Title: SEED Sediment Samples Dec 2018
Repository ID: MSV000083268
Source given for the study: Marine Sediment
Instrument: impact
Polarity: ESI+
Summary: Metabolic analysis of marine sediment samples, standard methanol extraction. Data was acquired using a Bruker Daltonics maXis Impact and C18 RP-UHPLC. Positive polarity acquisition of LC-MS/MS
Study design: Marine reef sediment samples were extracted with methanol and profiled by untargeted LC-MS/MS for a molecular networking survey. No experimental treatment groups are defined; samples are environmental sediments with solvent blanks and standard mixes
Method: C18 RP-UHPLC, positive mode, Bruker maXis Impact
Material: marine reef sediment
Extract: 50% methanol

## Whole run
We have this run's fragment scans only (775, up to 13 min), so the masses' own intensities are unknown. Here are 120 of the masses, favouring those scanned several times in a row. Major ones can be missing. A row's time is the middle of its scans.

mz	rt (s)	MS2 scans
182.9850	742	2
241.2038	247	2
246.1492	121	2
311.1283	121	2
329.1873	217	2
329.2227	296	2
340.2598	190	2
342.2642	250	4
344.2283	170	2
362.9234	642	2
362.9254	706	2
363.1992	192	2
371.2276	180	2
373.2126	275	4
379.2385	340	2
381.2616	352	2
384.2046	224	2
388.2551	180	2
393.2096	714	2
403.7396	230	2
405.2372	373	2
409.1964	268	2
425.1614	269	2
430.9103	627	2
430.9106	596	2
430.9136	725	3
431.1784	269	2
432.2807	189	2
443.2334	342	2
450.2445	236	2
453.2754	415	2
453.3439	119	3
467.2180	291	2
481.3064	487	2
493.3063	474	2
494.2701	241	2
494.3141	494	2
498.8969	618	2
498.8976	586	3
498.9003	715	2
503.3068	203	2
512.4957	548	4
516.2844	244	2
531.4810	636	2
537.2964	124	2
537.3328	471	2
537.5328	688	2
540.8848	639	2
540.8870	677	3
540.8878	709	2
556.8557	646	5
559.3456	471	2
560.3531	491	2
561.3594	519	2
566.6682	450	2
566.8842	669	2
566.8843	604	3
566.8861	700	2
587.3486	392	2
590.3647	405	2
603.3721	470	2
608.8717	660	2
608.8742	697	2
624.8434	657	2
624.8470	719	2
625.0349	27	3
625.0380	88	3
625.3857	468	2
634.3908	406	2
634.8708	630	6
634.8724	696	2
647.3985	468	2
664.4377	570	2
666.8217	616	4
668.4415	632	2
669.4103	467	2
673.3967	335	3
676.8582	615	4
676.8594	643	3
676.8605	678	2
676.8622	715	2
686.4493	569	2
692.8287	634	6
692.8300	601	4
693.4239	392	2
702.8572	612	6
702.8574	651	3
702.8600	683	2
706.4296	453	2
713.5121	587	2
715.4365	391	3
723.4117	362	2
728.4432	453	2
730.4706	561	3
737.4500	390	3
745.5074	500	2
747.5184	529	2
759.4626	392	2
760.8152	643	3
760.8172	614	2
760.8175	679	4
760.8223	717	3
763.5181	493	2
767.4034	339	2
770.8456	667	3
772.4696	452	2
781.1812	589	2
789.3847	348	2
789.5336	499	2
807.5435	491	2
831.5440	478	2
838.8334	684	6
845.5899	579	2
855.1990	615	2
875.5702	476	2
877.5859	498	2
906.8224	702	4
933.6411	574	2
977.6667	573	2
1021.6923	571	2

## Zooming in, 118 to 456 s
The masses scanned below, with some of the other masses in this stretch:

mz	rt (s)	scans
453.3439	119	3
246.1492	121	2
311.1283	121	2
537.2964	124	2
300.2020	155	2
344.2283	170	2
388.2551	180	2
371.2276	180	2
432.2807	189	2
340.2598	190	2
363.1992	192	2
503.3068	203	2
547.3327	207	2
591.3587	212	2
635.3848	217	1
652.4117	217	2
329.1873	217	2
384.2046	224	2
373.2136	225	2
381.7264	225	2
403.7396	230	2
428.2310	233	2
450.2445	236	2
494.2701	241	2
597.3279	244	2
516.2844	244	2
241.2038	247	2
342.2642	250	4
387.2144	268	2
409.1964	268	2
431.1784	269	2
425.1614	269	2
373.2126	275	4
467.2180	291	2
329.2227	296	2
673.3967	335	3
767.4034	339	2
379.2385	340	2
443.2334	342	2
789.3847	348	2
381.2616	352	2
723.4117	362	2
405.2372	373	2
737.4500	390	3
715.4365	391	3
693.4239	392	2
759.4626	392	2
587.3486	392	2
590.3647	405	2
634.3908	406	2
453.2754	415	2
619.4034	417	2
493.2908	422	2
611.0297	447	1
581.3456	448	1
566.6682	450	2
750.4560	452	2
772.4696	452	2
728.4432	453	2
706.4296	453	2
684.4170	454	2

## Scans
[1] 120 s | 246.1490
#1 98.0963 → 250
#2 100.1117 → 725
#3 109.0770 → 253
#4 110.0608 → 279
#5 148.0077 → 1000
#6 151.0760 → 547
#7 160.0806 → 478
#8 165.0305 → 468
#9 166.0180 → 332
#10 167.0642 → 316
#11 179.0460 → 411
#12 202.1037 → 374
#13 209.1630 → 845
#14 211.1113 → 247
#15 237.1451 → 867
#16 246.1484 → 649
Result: Ion formula probably C15H20NO2+. A better scan would help confirm this. Much of the strong signal is not assigned to this ion.

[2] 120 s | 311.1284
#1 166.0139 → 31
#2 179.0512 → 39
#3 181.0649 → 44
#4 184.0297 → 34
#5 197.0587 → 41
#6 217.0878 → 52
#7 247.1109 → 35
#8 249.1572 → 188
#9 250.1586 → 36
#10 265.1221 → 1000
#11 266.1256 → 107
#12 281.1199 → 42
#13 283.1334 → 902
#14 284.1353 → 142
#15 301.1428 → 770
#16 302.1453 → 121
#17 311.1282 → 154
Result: Ion formula probably C19H19O4+.
Fragment ions: 311.1282 C19H19O4+ precursor; 283.1334 C18H19O3+ loss of CO; 265.1221 C18H17O2+ loss of CH2O2; 197.0587 C13H9O2+; 181.0649 C13H9O+

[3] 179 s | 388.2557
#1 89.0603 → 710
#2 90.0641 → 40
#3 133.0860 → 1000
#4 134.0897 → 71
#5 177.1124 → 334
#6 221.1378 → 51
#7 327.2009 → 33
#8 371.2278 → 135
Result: Likely Octaethylene glycol, OCCOCCOCCOCCOCCOCCOCCOCCO (C16H34O9, [M+NH4]+). Likely class: Organooxygen compounds.
Fragment ions: 371.2278 C16H35O9+ loss of NH3; 177.1124 C8H17O4+ from *CCOCCOCCOCCO; 133.0860 C6H13O3+ from *CCOCCOCCO; 89.0603 C4H9O2+ from *CCOCCO
Chance of each structure for C16H34O9 [M+NH4]+: 0.89 Octaethylene glycol, OCCOCCOCCOCCOCCOCCOCCOCCO; 0.11 none of these

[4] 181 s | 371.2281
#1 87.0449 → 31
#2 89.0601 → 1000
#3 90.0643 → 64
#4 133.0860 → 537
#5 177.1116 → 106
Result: Elutes with scan 3, and the two masses fit one molecule, C16H34O9, as [M+NH4]+ there and [M+H]+ here. C16H34O9, seen as [M+H]+; assigned to Octaethylene glycol, OCCOCCOCCOCCOCCOCCOCCOCCO. Likely class: Organooxygen compounds.
Fragment ions: 177.1116 C8H17O4+ from *CCOCCOCCOCCO; 133.0860 C6H13O3+ from *CCOCCOCCO; 89.0601 C4H9O2+ from *CCOCCO
Chance of each structure for C16H34O9 [M+H]+: 0.92 Octaethylene glycol, OCCOCCOCCOCCOCCOCCOCCOCCO; 0.08 none of these

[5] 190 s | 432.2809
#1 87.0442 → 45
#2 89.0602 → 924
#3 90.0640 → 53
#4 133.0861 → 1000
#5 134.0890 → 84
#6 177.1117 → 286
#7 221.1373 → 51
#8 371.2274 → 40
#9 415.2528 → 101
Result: Likely Nonaethylene glycol, OCCOCCOCCOCCOCCOCCOCCOCCOCCO (C18H38O10, [M+NH4]+).
Fragment ions: 415.2528 C18H39O10+ loss of NH3; 221.1373 C10H21O5+ from *CCOCCOCCOCCOCCO; 177.1117 C8H17O4+ from *CCOCCOCCOCCO; 133.0861 C6H13O3+ from *CCOCCOCCO; 89.0602 C4H9O2+ from *CCOCCO; 87.0442 C4H7O2+
Chance of each structure for C18H38O10 [M+NH4]+: 0.88 Nonaethylene glycol, OCCOCCOCCOCCOCCOCCOCCOCCOCCO; 0.12 none of these

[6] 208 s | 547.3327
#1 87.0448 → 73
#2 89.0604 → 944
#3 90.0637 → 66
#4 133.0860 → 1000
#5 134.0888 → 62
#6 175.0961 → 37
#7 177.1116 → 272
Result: Likely dodecaethylene glycol, OCCOCCOCCOCCOCCOCCOCCOCCOCCOCCOCCOCCO (C24H50O13, [M+H]+). Likely class: Organooxygen compounds.
Fragment ions: 177.1116 C8H17O4+ from *CCOCCOCCOCCO; 133.0860 C6H13O3+ from *CCOCCOCCO; 89.0604 C4H9O2+ from *CCOCCO; 87.0448 C4H7O2+
Chance of each structure for C24H50O13 [M+H]+: 0.83 dodecaethylene glycol, OCCOCCOCCOCCOCCOCCOCCOCCOCCOCCOCCOCCO; 0.17 none of these

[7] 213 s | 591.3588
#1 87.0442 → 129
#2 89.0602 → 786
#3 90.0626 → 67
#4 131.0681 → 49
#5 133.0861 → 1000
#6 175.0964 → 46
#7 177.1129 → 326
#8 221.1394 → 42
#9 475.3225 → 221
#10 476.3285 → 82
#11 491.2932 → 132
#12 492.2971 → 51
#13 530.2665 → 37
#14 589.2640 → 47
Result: Ion formula probably C26H55O14+. This ion alone may not settle the call.
Fragment ions: 177.1129 C8H17O4+; 175.0964 C8H15O4+; 133.0861 C6H13O3+; 89.0602 C4H9O2+; 87.0442 C4H7O2+

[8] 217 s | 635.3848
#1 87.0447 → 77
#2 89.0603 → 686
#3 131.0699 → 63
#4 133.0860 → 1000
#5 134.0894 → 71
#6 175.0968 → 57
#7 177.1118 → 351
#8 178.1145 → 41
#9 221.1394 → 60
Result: Likely HO-PEG14-OH, OCCOCCOCCOCCOCCOCCOCCOCCOCCOCCOCCOCCOCCOCCO (C28H58O15, [M+H]+). Likely class: Organooxygen compounds.
Fragment ions: 177.1118 C8H17O4+ from *CCOCCOCCOCCO; 175.0968 C8H15O4+; 133.0860 C6H13O3+ from *CCOCCOCCO; 131.0699 C6H11O3+; 89.0603 C4H9O2+ from *CCOCCO; 87.0447 C4H7O2+
Chance of each structure for C28H58O15 [M+H]+: 0.82 HO-PEG14-OH, OCCOCCOCCOCCOCCOCCOCCOCCOCCOCCOCCOCCOCCOCCO; 0.18 none of these

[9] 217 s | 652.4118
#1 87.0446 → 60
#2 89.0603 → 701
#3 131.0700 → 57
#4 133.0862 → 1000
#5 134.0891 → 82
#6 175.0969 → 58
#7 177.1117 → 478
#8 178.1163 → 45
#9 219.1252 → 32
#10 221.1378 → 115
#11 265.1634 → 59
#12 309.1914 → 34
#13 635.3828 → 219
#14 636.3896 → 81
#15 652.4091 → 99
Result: Elutes with scan 8, and together they fit one molecule, C28H58O15, as [M+H]+ there and [M+NH4]+ here. Likely HO-PEG14-OH, OCCOCCOCCOCCOCCOCCOCCOCCOCCOCCOCCOCCOCCOCCO (C28H58O15, [M+NH4]+). Likely class: Organooxygen compounds.
Fragment ions: 652.4091 C28H62NO15+ precursor; 635.3828 C28H59O15+ loss of NH3; 265.1634 C12H25O6+ from *CCOCCOCCOCCOCCOCCO; 221.1378 C10H21O5+ from *CCOCCOCCOCCOCCO; 177.1117 C8H17O4+ from *CCOCCOCCOCCO; 175.0969 C8H15O4+; 133.0862 C6H13O3+ from *CCOCCOCCO; 131.0700 C6H11O3+; 89.0603 C4H9O2+ from *CCOCCO; 87.0446 C4H7O2+
Chance of each structure for C28H58O15 [M+NH4]+: 0.86 HO-PEG14-OH, OCCOCCOCCOCCOCCOCCOCCOCCOCCOCCOCCOCCOCCOCCO; 0.14 none of these

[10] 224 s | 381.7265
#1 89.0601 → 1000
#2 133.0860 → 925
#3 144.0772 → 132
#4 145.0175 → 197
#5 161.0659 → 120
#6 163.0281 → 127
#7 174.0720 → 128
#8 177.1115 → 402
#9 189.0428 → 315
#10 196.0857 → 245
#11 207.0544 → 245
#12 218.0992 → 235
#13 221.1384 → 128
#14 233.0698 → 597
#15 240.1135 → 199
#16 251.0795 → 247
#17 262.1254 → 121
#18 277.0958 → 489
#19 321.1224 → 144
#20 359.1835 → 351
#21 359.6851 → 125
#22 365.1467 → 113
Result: Fragments with one fitting formula: 133.0860 C6H13O3+, 89.0601 C4H9O2+. Often a marker: 133.0860 (polyethylene glycol unit), 89.0601 (polyethylene glycol unit); isomers are possible. No confident formula. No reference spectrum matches.

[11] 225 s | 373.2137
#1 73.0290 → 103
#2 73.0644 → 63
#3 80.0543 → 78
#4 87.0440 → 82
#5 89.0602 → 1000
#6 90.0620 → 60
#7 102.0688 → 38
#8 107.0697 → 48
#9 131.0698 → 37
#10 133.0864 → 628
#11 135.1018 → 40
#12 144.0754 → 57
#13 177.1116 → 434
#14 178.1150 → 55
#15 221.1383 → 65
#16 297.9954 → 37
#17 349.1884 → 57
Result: Likely magnesium adduct ion: MgC17H35NO4S+.

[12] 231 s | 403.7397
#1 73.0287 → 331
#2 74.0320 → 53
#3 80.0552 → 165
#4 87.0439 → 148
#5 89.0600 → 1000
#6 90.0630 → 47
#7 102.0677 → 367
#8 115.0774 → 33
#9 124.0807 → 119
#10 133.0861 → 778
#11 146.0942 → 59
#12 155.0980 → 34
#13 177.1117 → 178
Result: Fragments with one fitting formula: 133.0861 C6H13O3+, 89.0600 C4H9O2+, 87.0439 C4H7O2+, 73.0287 C3H5O2+. Often a marker: 133.0861 (polyethylene glycol unit), 89.0600 (polyethylene glycol unit); isomers are possible. No confident formula. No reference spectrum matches.

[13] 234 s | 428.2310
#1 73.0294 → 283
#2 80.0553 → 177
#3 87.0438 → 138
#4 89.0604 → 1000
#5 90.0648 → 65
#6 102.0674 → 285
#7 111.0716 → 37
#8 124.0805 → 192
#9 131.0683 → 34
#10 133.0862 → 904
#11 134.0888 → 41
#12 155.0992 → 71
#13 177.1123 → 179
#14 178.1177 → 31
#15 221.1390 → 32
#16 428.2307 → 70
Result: Fragments with one fitting formula: 133.0862 C6H13O3+, 87.0438 C4H7O2+. Often a marker: 133.0862 (polyethylene glycol unit); isomers are possible. No confident formula. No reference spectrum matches.

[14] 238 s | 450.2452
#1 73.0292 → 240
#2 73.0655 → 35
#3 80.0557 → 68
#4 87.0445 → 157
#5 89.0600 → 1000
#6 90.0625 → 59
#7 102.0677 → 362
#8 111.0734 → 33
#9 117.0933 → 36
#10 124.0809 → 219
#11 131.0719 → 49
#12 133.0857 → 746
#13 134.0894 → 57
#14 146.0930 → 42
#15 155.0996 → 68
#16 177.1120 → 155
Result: Fragments with one fitting formula: 133.0857 C6H13O3+, 89.0600 C4H9O2+, 87.0445 C4H7O2+. Often a marker: 133.0857 (polyethylene glycol unit), 89.0600 (polyethylene glycol unit); isomers are possible. No confident formula. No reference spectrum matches.

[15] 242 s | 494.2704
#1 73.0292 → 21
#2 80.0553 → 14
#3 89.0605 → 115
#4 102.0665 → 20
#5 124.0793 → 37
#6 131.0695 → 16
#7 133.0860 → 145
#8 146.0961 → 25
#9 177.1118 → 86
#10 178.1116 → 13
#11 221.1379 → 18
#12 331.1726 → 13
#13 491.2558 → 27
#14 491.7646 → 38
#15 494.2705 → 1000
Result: Fragments with one fitting formula: 146.0961 C10H12N+, 133.0860 C6H13O3+. Often a marker: 133.0860 (polyethylene glycol unit); isomers are possible. No confident formula. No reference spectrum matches.

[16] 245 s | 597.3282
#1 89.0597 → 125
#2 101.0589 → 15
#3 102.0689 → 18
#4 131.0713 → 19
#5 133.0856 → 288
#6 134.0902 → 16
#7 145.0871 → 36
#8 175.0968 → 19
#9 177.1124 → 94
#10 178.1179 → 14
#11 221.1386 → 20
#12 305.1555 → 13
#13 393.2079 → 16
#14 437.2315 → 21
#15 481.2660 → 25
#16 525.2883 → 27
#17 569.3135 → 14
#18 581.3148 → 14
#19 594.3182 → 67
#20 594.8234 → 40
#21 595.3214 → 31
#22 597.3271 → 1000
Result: Fragments with one fitting formula: 133.0856 C6H13O3+, 89.0597 C4H9O2+. Often a marker: 133.0856 (polyethylene glycol unit), 89.0597 (polyethylene glycol unit); isomers are possible. No confident formula. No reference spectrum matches.

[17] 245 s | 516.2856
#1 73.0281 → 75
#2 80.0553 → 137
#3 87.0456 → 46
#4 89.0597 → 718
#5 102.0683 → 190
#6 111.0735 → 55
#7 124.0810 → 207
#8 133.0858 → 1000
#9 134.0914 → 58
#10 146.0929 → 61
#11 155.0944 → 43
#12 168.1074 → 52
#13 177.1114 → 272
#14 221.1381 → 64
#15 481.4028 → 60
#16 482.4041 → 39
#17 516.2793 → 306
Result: Tentatively CCCCCCCCCCCCOCCOCCOCCOC(=O)CC(C(=O)O)S(=O)(=O)O or a related isomer (C22H42O10S, [M+NH4]+). A better scan would help confirm this.
Fragment ions: 516.2793 C22H46NO10S+ precursor; 221.1381 C10H21O5+; 177.1114 C8H17O4+; 133.0858 C6H13O3+; 89.0597 C4H9O2+; 73.0281 C3H5O2+

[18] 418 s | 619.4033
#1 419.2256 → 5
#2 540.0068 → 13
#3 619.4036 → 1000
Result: Ion formula probably C30H60NaO11+. A better scan would help confirm this.

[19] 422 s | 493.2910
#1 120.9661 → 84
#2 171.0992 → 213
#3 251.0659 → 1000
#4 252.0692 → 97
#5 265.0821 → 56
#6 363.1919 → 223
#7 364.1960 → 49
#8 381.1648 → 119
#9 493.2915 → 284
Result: C22H47NaO8P+; most likely C22H47O8P as [M+Na]+. No structure assigned.
Fragment ions: 493.2915 C22H47NaO8P+ precursor; 381.1648 C14H31NaO8P+; 251.0659 C7H17NaO6P+; 171.0992 C7H16NaO3+

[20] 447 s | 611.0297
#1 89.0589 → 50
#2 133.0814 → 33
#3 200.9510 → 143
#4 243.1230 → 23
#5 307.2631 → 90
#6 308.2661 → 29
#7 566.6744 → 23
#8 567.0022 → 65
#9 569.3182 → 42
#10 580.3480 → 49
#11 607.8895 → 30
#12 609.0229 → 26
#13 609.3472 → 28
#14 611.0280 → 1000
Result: Reads as inorganic or metal-containing ion. A better scan would help confirm this.

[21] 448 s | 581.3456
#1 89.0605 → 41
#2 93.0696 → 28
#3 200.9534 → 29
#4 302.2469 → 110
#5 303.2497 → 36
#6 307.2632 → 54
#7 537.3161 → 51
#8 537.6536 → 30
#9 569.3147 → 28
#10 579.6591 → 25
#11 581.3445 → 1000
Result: Ion formula probably C33H50NaO7+. A better scan would help confirm this.

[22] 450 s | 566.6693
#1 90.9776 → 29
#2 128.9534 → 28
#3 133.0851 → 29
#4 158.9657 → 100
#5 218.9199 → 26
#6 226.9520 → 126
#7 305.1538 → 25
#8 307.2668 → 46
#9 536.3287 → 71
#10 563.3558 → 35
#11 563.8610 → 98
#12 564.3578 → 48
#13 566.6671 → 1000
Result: Reads as inorganic or metal-containing ion. A better scan would help confirm this.

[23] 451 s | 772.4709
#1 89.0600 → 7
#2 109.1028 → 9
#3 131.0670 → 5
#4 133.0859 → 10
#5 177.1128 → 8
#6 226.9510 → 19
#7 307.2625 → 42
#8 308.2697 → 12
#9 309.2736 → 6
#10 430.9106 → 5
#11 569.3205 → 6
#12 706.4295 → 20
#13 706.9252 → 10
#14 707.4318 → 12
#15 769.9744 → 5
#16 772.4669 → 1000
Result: Fragments with one fitting formula: 133.0859 C6H13O3+, 89.0600 C4H9O2+. Often a marker: 133.0859 (polyethylene glycol unit), 89.0600 (polyethylene glycol unit); isomers are possible. No confident formula. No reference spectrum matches.

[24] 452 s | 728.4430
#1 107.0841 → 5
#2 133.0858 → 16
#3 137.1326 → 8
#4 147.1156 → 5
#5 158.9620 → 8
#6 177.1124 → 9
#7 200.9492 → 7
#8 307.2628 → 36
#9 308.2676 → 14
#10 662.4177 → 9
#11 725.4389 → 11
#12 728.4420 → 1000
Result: Fragments with one fitting formula: 137.1326 C10H17+, 133.0858 C6H13O3+. Often a marker: 133.0858 (polyethylene glycol unit); isomers are possible. No confident formula. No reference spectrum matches.

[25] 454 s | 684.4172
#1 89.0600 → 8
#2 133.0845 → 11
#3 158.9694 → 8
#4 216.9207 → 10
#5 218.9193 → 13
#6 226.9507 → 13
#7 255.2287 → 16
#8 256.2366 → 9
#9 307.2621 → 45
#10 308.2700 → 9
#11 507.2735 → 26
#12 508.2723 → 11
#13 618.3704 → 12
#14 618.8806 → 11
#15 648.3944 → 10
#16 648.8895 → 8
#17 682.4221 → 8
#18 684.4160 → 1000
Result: Mass differences fit 2 H2O to 648.3944. Fragments with one fitting formula: 89.0600 C4H9O2+. Often a marker: 89.0600 (polyethylene glycol unit); isomers are possible. No confident formula. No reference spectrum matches.

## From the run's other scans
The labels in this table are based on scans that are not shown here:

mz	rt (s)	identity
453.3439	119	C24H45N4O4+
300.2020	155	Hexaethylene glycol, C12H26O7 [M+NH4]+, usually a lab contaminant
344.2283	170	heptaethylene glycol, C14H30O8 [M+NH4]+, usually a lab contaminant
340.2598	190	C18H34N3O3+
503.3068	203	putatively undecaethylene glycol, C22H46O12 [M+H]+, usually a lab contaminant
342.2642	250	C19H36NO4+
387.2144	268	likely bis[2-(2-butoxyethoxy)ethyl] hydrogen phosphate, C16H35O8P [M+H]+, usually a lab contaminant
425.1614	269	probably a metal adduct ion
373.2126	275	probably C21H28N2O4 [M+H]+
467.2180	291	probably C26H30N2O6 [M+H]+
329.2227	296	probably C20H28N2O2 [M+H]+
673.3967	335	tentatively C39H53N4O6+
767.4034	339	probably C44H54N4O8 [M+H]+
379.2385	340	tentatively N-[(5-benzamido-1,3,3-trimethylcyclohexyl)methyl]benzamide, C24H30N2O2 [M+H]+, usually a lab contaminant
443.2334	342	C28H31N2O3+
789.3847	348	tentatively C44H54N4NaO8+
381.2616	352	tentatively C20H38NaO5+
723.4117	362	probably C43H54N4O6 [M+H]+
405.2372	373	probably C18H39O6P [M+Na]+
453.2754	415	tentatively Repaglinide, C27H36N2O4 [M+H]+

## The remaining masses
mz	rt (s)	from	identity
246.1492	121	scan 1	tentatively C15H20NO2+ (the spectrum may be mixed)
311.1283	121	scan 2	tentatively C19H19O4+
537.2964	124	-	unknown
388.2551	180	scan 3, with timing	probably [M+NH4]+ of the molecule that gives 371.2276 (Octaethylene glycol), usually a lab contaminant
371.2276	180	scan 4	Octaethylene glycol, C16H34O9 [M+H]+, usually a lab contaminant
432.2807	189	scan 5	likely Nonaethylene glycol, C18H38O10 [M+NH4]+, usually a lab contaminant
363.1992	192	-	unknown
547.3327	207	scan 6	likely dodecaethylene glycol, C24H50O13 [M+H]+, usually a lab contaminant
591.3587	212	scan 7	tentatively C26H55O14+, in a PEG-type series, so probably a contaminant
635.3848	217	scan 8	likely HO-PEG14-OH, C28H58O15 [M+H]+, usually a lab contaminant
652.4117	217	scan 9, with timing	probably [M+NH4]+ of the molecule that gives 635.3848 (likely HO-PEG14-OH), usually a lab contaminant
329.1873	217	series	probably an ethoxylated polymer, one of a series 44.026 Da apart in neutral mass
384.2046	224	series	probably an ethoxylated polymer, one of a series 44.026 Da apart in neutral mass
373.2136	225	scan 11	probably a magnesium adduct ion, in a PEG-type series, so probably a contaminant
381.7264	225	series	probably an ethoxylated polymer, one of a series 44.026 Da apart in neutral mass
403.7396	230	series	probably an ethoxylated polymer, one of a series 44.026 Da apart in neutral mass
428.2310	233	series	probably an ethoxylated polymer, one of a series 44.026 Da apart in neutral mass
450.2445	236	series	probably an ethoxylated polymer, one of a series 44.026 Da apart in neutral mass
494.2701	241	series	probably an ethoxylated polymer, one of a series 44.026 Da apart in neutral mass
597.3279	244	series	probably an ethoxylated polymer, one of a series 44.026 Da apart in neutral mass
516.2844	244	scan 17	tentatively CCCCCCCCCCCCOCCOCCOCCOC(=O)CC(C(=O)O)S(=O)(=O)O or an isomer, C22H42O10S [M+NH4]+, usually a lab contaminant
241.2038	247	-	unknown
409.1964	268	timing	probably [M+Na]+ of the molecule that gives 387.2144 (C16H35O8P), usually a lab contaminant
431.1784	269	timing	probably [M+2Na-H]+ of the molecule that gives 387.2144 (C16H35O8P), usually a lab contaminant
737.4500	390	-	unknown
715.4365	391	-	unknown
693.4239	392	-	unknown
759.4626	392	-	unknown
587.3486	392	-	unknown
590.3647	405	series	probably an ethoxylated polymer, one of a series 44.026 Da apart in neutral mass
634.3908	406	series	probably an ethoxylated polymer, one of a series 44.026 Da apart in neutral mass
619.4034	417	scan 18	tentatively C30H60NaO11+
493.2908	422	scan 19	probably C22H47O8P [M+Na]+
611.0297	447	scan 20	probably an inorganic or metal-containing ion
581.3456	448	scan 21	tentatively C33H50NaO7+
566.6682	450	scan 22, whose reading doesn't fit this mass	unknown
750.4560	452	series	probably an ethoxylated polymer, one of a series 44.026 Da apart in neutral mass
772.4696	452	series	probably an ethoxylated polymer, one of a series 44.026 Da apart in neutral mass
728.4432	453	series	probably an ethoxylated polymer, one of a series 44.026 Da apart in neutral mass
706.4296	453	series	probably an ethoxylated polymer, one of a series 44.026 Da apart in neutral mass
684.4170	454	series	probably an ethoxylated polymer, one of a series 44.026 Da apart in neutral mass

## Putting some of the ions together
- At 180 s, 2 masses probably come from one molecule, Octaethylene glycol (C16H34O9), usually a lab contaminant: 371.2276 [M+H]+ and 388.2551 [M+NH4]+.
- At 217 s, 2 masses probably come from one molecule, likely HO-PEG14-OH (C28H58O15), usually a lab contaminant: 635.3848 [M+H]+ and 652.4117 [M+NH4]+.
- At 268 s, 3 masses probably come from one molecule, likely bis[2-(2-butoxyethoxy)ethyl] hydrogen phosphate (C16H35O8P), usually a lab contaminant: 387.2144 [M+H]+, 409.1964 [M+Na]+ and 431.1784 [M+2Na-H]+.